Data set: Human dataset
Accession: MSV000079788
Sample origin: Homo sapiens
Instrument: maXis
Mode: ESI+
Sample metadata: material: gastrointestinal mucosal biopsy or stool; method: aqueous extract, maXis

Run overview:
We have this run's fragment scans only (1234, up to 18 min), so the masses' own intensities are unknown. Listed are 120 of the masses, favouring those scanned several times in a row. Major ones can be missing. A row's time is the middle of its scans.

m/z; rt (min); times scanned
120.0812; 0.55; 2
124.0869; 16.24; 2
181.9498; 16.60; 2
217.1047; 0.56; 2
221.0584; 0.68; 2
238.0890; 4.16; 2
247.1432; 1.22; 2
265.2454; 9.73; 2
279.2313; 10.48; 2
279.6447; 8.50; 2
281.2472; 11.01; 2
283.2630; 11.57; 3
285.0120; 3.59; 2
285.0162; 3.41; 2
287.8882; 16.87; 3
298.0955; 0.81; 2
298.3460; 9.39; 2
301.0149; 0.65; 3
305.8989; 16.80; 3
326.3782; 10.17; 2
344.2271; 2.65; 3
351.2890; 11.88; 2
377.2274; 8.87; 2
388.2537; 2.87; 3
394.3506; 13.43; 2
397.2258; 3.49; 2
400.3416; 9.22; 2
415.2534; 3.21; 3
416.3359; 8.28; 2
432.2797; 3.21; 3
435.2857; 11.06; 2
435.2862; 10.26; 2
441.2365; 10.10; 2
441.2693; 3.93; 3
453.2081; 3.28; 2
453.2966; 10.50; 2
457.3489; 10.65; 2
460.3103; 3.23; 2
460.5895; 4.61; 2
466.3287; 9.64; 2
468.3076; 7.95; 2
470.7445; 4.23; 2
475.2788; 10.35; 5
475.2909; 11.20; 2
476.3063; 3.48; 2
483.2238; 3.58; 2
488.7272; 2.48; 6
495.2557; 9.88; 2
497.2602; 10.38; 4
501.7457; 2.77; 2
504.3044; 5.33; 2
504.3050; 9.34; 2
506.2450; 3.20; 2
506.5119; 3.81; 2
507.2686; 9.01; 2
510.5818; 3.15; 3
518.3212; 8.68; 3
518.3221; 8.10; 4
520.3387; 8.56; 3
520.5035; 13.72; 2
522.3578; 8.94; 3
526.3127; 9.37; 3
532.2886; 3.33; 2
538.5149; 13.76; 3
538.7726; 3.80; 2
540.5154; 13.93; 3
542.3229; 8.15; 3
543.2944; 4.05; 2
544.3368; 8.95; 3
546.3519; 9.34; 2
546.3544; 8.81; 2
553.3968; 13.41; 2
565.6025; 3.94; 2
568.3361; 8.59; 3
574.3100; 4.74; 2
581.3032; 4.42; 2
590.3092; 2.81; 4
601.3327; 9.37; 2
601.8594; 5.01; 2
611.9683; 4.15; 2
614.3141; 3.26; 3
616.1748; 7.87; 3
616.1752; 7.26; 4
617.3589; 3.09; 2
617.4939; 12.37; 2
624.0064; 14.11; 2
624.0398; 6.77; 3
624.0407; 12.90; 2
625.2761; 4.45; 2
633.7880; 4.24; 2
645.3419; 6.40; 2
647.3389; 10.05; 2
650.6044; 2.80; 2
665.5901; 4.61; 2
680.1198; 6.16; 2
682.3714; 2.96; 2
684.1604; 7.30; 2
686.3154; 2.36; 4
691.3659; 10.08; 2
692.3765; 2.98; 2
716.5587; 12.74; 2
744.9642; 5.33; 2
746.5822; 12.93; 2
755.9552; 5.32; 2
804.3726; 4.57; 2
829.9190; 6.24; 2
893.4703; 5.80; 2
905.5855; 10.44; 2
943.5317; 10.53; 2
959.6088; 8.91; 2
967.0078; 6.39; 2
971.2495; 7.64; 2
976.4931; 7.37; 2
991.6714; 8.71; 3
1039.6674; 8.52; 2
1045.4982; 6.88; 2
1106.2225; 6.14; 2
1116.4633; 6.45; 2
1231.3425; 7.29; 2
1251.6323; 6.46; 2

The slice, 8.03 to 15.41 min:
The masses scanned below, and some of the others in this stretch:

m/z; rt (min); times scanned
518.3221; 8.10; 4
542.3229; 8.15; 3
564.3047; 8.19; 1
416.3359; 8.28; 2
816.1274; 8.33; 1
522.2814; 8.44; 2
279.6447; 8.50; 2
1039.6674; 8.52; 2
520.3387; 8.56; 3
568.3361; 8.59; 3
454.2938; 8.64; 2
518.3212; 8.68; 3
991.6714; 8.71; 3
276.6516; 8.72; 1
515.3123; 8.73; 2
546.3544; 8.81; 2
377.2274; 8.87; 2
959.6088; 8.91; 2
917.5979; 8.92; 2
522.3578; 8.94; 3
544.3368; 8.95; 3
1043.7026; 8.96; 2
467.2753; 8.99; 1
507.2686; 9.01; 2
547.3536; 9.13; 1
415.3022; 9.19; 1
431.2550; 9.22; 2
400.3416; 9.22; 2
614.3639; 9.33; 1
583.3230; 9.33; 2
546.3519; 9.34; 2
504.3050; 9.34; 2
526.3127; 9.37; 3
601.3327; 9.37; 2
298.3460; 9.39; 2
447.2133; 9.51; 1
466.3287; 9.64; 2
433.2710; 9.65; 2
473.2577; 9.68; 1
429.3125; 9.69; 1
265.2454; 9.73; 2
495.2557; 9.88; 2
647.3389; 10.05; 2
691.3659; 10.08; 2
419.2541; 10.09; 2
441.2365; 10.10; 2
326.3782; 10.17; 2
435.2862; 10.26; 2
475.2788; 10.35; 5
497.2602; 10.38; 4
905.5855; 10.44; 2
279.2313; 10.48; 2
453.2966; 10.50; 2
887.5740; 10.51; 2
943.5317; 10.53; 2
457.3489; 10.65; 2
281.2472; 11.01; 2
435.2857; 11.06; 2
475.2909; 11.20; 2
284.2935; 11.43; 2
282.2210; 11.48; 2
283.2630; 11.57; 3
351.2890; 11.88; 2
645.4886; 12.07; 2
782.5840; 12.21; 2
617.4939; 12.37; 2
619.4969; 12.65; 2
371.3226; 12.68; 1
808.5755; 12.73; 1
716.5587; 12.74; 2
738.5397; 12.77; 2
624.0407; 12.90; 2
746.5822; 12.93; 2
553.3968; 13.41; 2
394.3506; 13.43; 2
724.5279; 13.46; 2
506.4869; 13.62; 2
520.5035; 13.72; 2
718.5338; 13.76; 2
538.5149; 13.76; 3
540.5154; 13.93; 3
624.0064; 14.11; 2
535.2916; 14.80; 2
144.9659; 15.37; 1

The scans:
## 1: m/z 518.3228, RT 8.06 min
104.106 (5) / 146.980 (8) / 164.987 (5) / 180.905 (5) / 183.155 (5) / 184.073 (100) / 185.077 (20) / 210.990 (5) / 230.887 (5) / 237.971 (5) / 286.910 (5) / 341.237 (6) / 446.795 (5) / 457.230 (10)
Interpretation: A weak lead: LPC 18:3, C26H48NO7P, [M+H]+. Estimated probability 0.69.
Peak assignments: 184.073 C5H15NO4P+; 104.106 C5H14NO+

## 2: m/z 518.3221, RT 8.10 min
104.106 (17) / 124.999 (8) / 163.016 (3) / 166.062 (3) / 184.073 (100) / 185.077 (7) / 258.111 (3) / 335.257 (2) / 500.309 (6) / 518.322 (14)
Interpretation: LPC 18:3, C26H48NO7P, [M+H]+; lysophosphatidylcholine by its class-specific fragments.
Peak assignments: 518.322 precursor; 500.309 C26H47NO6P+; 184.073 C5H15NO4P+; 124.999 C2H6O4P+; 104.106 C5H14NO+

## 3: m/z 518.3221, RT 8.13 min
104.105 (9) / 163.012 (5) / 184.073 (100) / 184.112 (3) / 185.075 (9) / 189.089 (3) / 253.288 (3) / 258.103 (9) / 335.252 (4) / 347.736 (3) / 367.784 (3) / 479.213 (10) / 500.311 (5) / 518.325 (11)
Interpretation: A weak lead: LPC 18:3, C26H48NO7P, [M+H]+. Estimated probability 0.56.
Peak assignments: 518.325 precursor; 500.311 C26H47NO6P+; 184.073 C5H15NO4P+

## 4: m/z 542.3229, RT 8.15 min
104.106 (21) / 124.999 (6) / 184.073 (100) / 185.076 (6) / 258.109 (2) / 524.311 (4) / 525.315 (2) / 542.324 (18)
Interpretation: lysophosphatidylcholine; LPC 20:5; C28H48NO7P; [M+H]+. The chain is known only by its carbons and double bonds.
Peak assignments: 542.324 precursor; 184.073 C5H15NO4P+; 124.999 C2H6O4P+; 104.106 C5H14NO+

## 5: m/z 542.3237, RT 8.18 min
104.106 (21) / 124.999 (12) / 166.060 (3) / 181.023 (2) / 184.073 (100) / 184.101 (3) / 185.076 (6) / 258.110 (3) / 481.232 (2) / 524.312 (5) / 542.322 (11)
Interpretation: Fragments are those of a lysophosphatidylcholine. Mass fits LPC 20:5, C28H48NO7P, as [M+H]+. Double-bond position and branching are not determined.
Peak assignments: 542.322 precursor; 524.312 C28H47NO6P+; 184.073 C5H15NO4P+; 124.999 C2H6O4P+; 104.106 C5H14NO+

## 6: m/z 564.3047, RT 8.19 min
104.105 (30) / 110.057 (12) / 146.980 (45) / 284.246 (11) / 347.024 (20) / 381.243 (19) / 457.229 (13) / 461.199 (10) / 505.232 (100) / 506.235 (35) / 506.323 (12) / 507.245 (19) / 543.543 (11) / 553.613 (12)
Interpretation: Elutes with scan 4, and together they fit one molecule, C28H48NO7P, as [M+H]+ there and [M+Na]+ here. Likely the lipid LPC 20:5 (C28H48NO7P, [M+Na]+).

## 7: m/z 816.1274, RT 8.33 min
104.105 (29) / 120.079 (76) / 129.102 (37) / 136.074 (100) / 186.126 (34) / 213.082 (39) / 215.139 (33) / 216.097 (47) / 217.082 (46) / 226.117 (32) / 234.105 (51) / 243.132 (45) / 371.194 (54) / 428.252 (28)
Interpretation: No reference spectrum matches. No formula scored well.

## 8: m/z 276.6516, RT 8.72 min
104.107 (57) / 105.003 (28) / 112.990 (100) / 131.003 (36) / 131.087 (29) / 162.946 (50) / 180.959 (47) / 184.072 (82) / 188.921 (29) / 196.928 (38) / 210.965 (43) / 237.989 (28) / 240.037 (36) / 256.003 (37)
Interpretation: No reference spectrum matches. No formula scored well.

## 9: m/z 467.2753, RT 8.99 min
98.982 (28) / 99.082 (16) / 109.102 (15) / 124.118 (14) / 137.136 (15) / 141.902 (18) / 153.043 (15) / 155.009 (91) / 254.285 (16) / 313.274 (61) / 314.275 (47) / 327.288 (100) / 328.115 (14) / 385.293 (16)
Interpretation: Tentative composition C22H44O8P+.

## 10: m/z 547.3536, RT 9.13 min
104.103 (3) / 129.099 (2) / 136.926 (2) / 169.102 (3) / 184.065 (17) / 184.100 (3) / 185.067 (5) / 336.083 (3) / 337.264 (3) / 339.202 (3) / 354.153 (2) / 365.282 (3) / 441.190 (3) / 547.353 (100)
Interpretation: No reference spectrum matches. No formula scored well.

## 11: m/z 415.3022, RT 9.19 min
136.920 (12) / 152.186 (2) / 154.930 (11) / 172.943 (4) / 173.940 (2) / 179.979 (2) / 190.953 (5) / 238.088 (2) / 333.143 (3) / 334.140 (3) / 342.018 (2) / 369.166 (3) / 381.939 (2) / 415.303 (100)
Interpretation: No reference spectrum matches. No formula scored well.

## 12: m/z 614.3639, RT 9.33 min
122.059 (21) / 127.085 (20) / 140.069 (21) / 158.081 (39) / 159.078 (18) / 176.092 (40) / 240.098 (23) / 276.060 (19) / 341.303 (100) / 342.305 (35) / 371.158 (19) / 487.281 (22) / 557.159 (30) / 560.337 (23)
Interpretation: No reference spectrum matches. No formula scored well. Fragments with one fitting formula: 158.081 C7H12NO3+.

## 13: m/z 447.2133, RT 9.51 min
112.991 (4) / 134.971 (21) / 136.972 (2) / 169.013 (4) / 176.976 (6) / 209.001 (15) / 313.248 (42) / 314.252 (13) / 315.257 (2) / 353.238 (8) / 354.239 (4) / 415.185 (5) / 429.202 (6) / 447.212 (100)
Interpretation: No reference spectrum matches. No formula scored well. Precursor loses H2O to 429.202, CH4O to 415.185.

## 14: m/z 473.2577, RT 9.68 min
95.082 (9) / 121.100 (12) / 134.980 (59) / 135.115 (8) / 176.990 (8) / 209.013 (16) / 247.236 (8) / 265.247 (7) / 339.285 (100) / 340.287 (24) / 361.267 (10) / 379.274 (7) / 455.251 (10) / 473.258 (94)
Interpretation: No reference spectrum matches. No formula scored well. Fragments with one fitting formula: 135.115 C10H15+, 121.100 C9H13+.

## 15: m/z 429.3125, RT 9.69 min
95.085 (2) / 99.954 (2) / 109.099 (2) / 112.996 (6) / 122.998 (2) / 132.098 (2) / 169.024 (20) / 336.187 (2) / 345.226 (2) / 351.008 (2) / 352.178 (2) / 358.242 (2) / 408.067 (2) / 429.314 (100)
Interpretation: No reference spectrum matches. No formula scored well. Fragments with one fitting formula: 169.024 C6H5N2O4+, 95.085 C7H11+.

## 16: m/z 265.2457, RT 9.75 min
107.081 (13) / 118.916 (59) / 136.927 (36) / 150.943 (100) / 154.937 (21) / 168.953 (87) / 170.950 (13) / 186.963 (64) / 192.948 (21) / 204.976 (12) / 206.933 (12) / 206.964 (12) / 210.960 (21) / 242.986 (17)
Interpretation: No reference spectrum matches. No formula scored well.

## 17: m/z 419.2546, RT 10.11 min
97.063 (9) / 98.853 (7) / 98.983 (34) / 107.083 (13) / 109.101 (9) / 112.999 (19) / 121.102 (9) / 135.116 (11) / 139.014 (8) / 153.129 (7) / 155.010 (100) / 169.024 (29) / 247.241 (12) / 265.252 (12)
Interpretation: Tentative composition C21H40O6P+. Estimated probability 0.66.
Peak assignments: 265.252 C18H33O+; 247.241 C18H31+; 169.024 C4H10O5P+; 155.010 C3H8O5P+; 139.014 C3H8O4P+; 135.116 C10H15+; 112.999 CH6O4P+; 109.101 C8H13+; 98.983 H4O4P+

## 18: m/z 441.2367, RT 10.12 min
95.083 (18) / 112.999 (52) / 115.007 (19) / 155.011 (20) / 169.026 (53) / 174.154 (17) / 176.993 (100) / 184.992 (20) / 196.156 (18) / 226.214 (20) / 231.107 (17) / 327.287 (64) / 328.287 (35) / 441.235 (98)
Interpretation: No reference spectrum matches. No formula scored well.

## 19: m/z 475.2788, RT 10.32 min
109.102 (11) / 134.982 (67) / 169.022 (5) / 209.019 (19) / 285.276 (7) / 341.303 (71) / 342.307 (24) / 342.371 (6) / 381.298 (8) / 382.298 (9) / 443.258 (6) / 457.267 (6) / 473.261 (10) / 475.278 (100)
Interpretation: [M+Na]+ of C22H45O7P; a weak lead is CCCCCCCCCCCCCCCCCC(=O)OCC(O)COP(=O)(O)OC or something close to it. Estimated probability 0.50.
Structure candidates for C22H45O7P [M+Na]+, most likely first: CCCCCCCCCCCCCCCCCC(=O)OCC(O)COP(=O)(O)OC (40%); other (60%)
Peak assignments: 475.278 precursor; 457.267 C22H43NaO6P+; 381.298 C21H42NaO4+; 341.303 C21H41O3+; 209.019 C4H11NaO6P+; 134.982 CH5NaO4P+

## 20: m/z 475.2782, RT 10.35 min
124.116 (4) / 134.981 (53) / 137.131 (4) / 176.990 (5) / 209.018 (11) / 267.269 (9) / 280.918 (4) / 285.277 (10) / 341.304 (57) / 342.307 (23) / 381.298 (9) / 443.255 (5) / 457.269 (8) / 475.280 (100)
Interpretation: [M+Na]+ of C22H45O7P; a weak lead is CCCCCCCCCCCCCCCCCC(=O)OCC(O)COP(=O)(O)OC or something close to it. Estimated probability 0.50.
Structure candidates for C22H45O7P [M+Na]+, most likely first: CCCCCCCCCCCCCCCCCC(=O)OCC(O)COP(=O)(O)OC (40%); (2-methoxy-3-phosphonooxypropyl) octadecanoate, CCCCCCCCCCCCCCCCCC(=O)OCC(COP(=O)(O)O)OC (5%); other (55%)
Peak assignments: 475.280 precursor; 457.269 C22H43NaO6P+; 341.304 C21H41O3+; 285.277 C18H37O2+; 209.018 C4H11NaO6P+; 137.131 C10H17+; 134.981 CH5NaO4P+

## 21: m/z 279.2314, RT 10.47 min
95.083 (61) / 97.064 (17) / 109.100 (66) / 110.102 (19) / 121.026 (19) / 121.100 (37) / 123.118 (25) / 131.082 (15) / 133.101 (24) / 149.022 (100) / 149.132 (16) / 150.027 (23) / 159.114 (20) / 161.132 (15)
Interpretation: The ion is C18H31O2+. Much of the strong signal is not assigned to this ion.

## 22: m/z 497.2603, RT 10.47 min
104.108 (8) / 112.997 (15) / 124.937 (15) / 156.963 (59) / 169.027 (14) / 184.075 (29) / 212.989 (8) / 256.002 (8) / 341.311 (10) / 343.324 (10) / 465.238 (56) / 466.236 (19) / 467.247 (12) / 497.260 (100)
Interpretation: Comes out with scan 19, and the two masses fit one molecule, C22H45O7P, as [M+Na]+ there and [M+2Na-H]+ here. From this scan alone: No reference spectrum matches. No formula scored well. Precursor loses CH2O to 467.247.

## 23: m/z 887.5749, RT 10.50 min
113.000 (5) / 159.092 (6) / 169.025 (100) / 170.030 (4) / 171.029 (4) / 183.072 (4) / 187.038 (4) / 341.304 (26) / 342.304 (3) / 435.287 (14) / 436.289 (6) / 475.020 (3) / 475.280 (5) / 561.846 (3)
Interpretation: Tentative composition C44H89O13P2+. This ion alone may not settle the call. Estimated probability 0.84.
Peak assignments: 341.304 C21H41O3+; 169.025 C4H10O5P+; 113.000 CH6O4P+

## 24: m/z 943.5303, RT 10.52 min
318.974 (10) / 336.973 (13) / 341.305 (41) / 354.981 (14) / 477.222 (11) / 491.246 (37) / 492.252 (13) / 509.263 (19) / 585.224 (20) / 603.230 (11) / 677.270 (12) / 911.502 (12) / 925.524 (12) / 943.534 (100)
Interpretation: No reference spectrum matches. No formula scored well. Precursor loses CH4O to 911.502.

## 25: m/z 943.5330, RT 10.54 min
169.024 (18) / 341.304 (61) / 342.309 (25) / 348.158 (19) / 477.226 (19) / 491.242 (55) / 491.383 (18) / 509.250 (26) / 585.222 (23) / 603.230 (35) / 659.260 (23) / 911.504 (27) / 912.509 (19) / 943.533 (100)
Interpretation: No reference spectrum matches. No formula scored well. Precursor loses CH4O to 911.504.

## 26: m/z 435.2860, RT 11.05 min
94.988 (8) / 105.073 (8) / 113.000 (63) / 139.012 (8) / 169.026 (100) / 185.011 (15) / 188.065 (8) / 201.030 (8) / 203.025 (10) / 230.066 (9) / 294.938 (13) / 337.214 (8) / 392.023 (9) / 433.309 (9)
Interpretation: Tentative composition C22H44O6P+. A better scan would help confirm this. Estimated probability 0.78.
Structure candidates, most likely first: (4-octadecanoyloxy-3-oxobutyl)phosphonic acid, CCCCCCCCCCCCCCCCCC(=O)OCC(=O)CCP(=O)(O)O as [M+H]+ (11%); CCCCCCCCCCCCCCCCCC(=O)OCC(O)COP(=O)(O)OC as [M+H-H2O]+ (9%); CCC(=O)CCCCCCCCCCCCCCCOC1COP(=O)(O)CC1O as [M+H]+ (8%); CCC(=O)CCCCCCCCCCCCCCCOC1CP(=O)(O)OCC1O as [M+H]+ (7%); other (65%)
Peak assignments: 337.214 C16H34O5P+; 201.030 C8H10O4P+; 169.026 C4H10O5P+; 113.000 CH6O4P+

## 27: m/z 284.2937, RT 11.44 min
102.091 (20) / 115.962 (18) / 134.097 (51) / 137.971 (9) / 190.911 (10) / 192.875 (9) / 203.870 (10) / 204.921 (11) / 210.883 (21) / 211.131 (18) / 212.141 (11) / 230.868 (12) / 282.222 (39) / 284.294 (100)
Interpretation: Tentative composition C18H38NO+.

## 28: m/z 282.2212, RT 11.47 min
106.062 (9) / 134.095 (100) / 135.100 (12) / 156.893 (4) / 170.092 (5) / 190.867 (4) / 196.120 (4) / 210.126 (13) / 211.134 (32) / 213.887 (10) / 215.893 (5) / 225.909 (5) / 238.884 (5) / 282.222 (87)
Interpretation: Tentatively DBDPA, CC(C)(C)c1ccc(Nc2ccc(C(C)(C)C)cc2)cc1 (C20H27N, [M+H]+). Estimated probability 0.53.
Structure candidates for C20H27N [M+H]+, most likely first: DBDPA, CC(C)(C)c1ccc(Nc2ccc(C(C)(C)C)cc2)cc1 (53%); N-phenyl-4-(2,4,4-trimethylpentan-2-yl)aniline, CC(C)(C)CC(C)(C)c1ccc(Nc2ccccc2)cc1 (14%); other (33%)
Peak assignments: 282.222 precursor; 211.134 C15H17N+•; 210.126 C15H16N+; 134.095 C9H12N+

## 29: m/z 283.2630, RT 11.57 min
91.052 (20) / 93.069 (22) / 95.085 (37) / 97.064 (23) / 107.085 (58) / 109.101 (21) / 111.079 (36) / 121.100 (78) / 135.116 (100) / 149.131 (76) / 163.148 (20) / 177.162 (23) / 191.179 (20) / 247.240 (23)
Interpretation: C18H35O2+; most likely C18H34O2 as [M+H]+. No structure assigned. Estimated probability 0.85.
Peak assignments: 247.240 C18H31+; 135.116 C10H15+; 121.100 C9H13+; 111.079 C7H11O+; 109.101 C8H13+; 107.085 C8H11+; 97.064 C6H9O+; 95.085 C7H11+; 93.069 C7H9+

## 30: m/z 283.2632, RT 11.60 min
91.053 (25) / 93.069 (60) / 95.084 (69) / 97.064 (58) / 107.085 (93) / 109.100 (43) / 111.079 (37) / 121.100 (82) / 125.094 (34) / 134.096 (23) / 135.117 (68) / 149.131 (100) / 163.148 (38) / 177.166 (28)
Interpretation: C18H35O2+; most likely C18H34O2 as [M+H]+. No structure assigned. Estimated probability 0.85.
Peak assignments: 149.131 C11H17+; 135.117 C10H15+; 121.100 C9H13+; 109.100 C8H13+; 107.085 C8H11+; 97.064 C6H9O+; 95.084 C7H11+; 93.069 C7H9+; 91.053 C7H7+

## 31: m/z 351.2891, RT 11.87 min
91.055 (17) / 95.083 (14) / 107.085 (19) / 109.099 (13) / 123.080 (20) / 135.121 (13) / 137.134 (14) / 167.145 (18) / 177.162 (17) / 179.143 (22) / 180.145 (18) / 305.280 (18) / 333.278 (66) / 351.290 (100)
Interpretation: The ion is C22H39O3+.

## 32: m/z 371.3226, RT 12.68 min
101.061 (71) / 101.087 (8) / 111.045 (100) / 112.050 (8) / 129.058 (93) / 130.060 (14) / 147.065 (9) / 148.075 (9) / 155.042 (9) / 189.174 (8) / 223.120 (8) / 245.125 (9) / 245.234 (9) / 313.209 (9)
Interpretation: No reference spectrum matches. No formula scored well.

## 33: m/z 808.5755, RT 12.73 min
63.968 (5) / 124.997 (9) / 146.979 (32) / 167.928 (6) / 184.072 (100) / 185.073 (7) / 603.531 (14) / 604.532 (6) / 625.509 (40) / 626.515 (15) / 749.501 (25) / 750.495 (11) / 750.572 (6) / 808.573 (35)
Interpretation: A weak lead: PC 38:6, C46H80NO8P, [M+H]+. What was isolated is the M+2 isotope of that ion. Estimated probability 0.62.

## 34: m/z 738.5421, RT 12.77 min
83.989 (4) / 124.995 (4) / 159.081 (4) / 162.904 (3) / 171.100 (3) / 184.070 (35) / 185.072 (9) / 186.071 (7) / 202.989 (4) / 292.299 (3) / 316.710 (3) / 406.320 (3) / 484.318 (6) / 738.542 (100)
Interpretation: Tentative composition C42H77NO7P+.

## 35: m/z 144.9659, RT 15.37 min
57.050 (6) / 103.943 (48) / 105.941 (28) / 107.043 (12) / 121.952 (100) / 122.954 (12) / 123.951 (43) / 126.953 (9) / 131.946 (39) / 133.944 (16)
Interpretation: Reads as inorganic or metal-containing ion. Estimated probability 0.80.

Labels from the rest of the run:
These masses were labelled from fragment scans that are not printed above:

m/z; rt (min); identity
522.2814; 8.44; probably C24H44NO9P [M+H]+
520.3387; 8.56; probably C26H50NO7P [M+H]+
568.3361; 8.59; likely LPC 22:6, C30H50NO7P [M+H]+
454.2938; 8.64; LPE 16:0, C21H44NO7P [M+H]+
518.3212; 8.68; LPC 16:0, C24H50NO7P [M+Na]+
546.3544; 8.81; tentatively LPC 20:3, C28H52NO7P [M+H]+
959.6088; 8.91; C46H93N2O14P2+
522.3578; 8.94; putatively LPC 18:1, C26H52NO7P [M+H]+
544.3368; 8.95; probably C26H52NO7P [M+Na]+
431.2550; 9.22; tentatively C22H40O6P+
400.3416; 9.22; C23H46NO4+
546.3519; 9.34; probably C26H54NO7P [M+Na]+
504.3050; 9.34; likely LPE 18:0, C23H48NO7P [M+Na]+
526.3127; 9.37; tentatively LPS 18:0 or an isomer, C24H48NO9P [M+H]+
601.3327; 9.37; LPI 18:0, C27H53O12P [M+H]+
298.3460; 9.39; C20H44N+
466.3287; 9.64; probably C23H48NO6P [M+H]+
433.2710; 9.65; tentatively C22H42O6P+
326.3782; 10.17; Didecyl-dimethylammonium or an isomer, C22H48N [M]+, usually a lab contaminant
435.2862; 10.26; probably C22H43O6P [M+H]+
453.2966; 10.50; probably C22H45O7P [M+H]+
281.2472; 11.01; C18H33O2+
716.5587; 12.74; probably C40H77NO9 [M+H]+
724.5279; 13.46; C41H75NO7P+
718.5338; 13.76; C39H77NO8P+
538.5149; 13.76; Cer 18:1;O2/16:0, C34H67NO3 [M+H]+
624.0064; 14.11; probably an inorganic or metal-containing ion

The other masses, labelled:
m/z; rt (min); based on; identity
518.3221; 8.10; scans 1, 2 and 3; LPC 18:3, C26H48NO7P [M+H]+
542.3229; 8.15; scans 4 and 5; LPC 20:5, C28H48NO7P [M+H]+
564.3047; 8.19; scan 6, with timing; probably [M+Na]+ of the molecule that gives 542.3229 (LPC 20:5)
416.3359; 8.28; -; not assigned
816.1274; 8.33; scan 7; not assigned
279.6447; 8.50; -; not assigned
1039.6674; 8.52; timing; probably [2M+H]+ of the molecule that gives 520.3387 (C26H50NO7P)
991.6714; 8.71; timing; probably [2M+H]+ of the molecule that gives 518.3212 (LPC 16:0)
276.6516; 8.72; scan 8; not assigned
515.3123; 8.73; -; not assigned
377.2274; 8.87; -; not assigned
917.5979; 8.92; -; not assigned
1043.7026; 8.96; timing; probably [2M+H]+ of the molecule that gives 544.3368 (C26H52NO7P)
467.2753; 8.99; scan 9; tentatively C22H44O8P+
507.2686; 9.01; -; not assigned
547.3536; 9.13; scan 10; not assigned
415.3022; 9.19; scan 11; not assigned
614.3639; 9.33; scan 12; not assigned
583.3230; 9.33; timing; probably [M+H-H2O]+ of the molecule that gives 601.3327 (LPI 18:0)
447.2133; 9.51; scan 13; not assigned
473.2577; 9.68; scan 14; not assigned
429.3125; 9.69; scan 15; not assigned
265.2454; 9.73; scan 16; not assigned
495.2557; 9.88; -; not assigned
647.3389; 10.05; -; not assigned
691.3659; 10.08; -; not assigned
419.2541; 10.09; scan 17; tentatively C21H40O6P+
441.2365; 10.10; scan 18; not assigned
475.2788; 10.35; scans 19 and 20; tentatively CCCCCCCCCCCCCCCCCC(=O)OCC(O)COP(=O)(O)OC or an isomer, C22H45O7P [M+Na]+
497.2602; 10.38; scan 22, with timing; probably [M+2Na-H]+ of the molecule that gives 475.2788 (tentatively CCCCCCCCCCCCCCCCCC(=O)OCC(O)COP(=O)(O)OC or an isomer)
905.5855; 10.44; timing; probably [2M+H]+ of the molecule that gives 453.2966 (C22H45O7P)
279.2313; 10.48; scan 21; probably C18H31O2+ (the spectrum may be mixed)
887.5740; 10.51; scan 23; tentatively C44H89O13P2+
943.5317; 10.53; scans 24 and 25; not assigned
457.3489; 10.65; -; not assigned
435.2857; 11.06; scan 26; tentatively C22H44O6P+
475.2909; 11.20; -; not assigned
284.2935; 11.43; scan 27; tentatively C18H38NO+
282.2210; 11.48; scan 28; tentatively DBDPA, C20H27N [M+H]+, usually a lab contaminant
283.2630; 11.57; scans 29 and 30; probably C18H34O2 [M+H]+
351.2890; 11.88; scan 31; probably C22H39O3+
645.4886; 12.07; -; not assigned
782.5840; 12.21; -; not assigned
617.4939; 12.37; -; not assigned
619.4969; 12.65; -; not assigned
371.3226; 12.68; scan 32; not assigned
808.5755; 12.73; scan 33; perhaps an isotope peak of C46H81NO8P+
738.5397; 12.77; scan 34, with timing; tentatively C42H77NO7P+, though it may just be [M+Na]+ of the molecule that gives 716.5587 (C40H77NO9)
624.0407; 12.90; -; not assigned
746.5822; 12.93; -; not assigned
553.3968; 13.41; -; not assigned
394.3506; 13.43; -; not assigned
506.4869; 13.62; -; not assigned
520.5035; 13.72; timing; probably [M+H-H2O]+ of the molecule that gives 538.5149 (Cer 18:1;O2/16:0)
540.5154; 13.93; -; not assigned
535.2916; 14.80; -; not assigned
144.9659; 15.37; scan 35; probably an inorganic or metal-containing ion

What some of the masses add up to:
- At 8.15 min, 2 masses probably come from one molecule, LPC 20:5 (C28H48NO7P): 542.3229 [M+H]+ and 564.3047 [M+Na]+.
- At 8.56 min, 2 masses probably come from one molecule, C26H50NO7P: 520.3387 [M+H]+ and 1039.6674 [2M+H]+.
- At 8.68 min, 2 masses probably come from one molecule, LPC 16:0 (C24H50NO7P): 518.3212 [M+Na]+ and 991.6714 [2M+H]+.
- At 8.95 min, 2 masses probably come from one molecule, C26H52NO7P: 544.3368 [M+Na]+ and 1043.7026 [2M+H]+.
- At 9.37 min, 2 masses probably come from one molecule, LPI 18:0 (C27H53O12P): 601.3327 [M+H]+ and 583.3230 [M+H-H2O]+.
- At 10.35 min, 2 masses probably come from one molecule, tentatively CCCCCCCCCCCCCCCCCC(=O)OCC(O)COP(=O)(O)OC or an isomer (C22H45O7P): 475.2788 [M+Na]+ and 497.2602 [M+2Na-H]+.
- At 10.50 min, 2 masses probably come from one molecule, C22H45O7P: 453.2966 [M+H]+ and 905.5855 [2M+H]+.
- At 13.76 min, 2 masses probably come from one molecule, Cer 18:1;O2/16:0 (C34H67NO3): 538.5149 [M+H]+ and 520.5035 [M+H-H2O]+.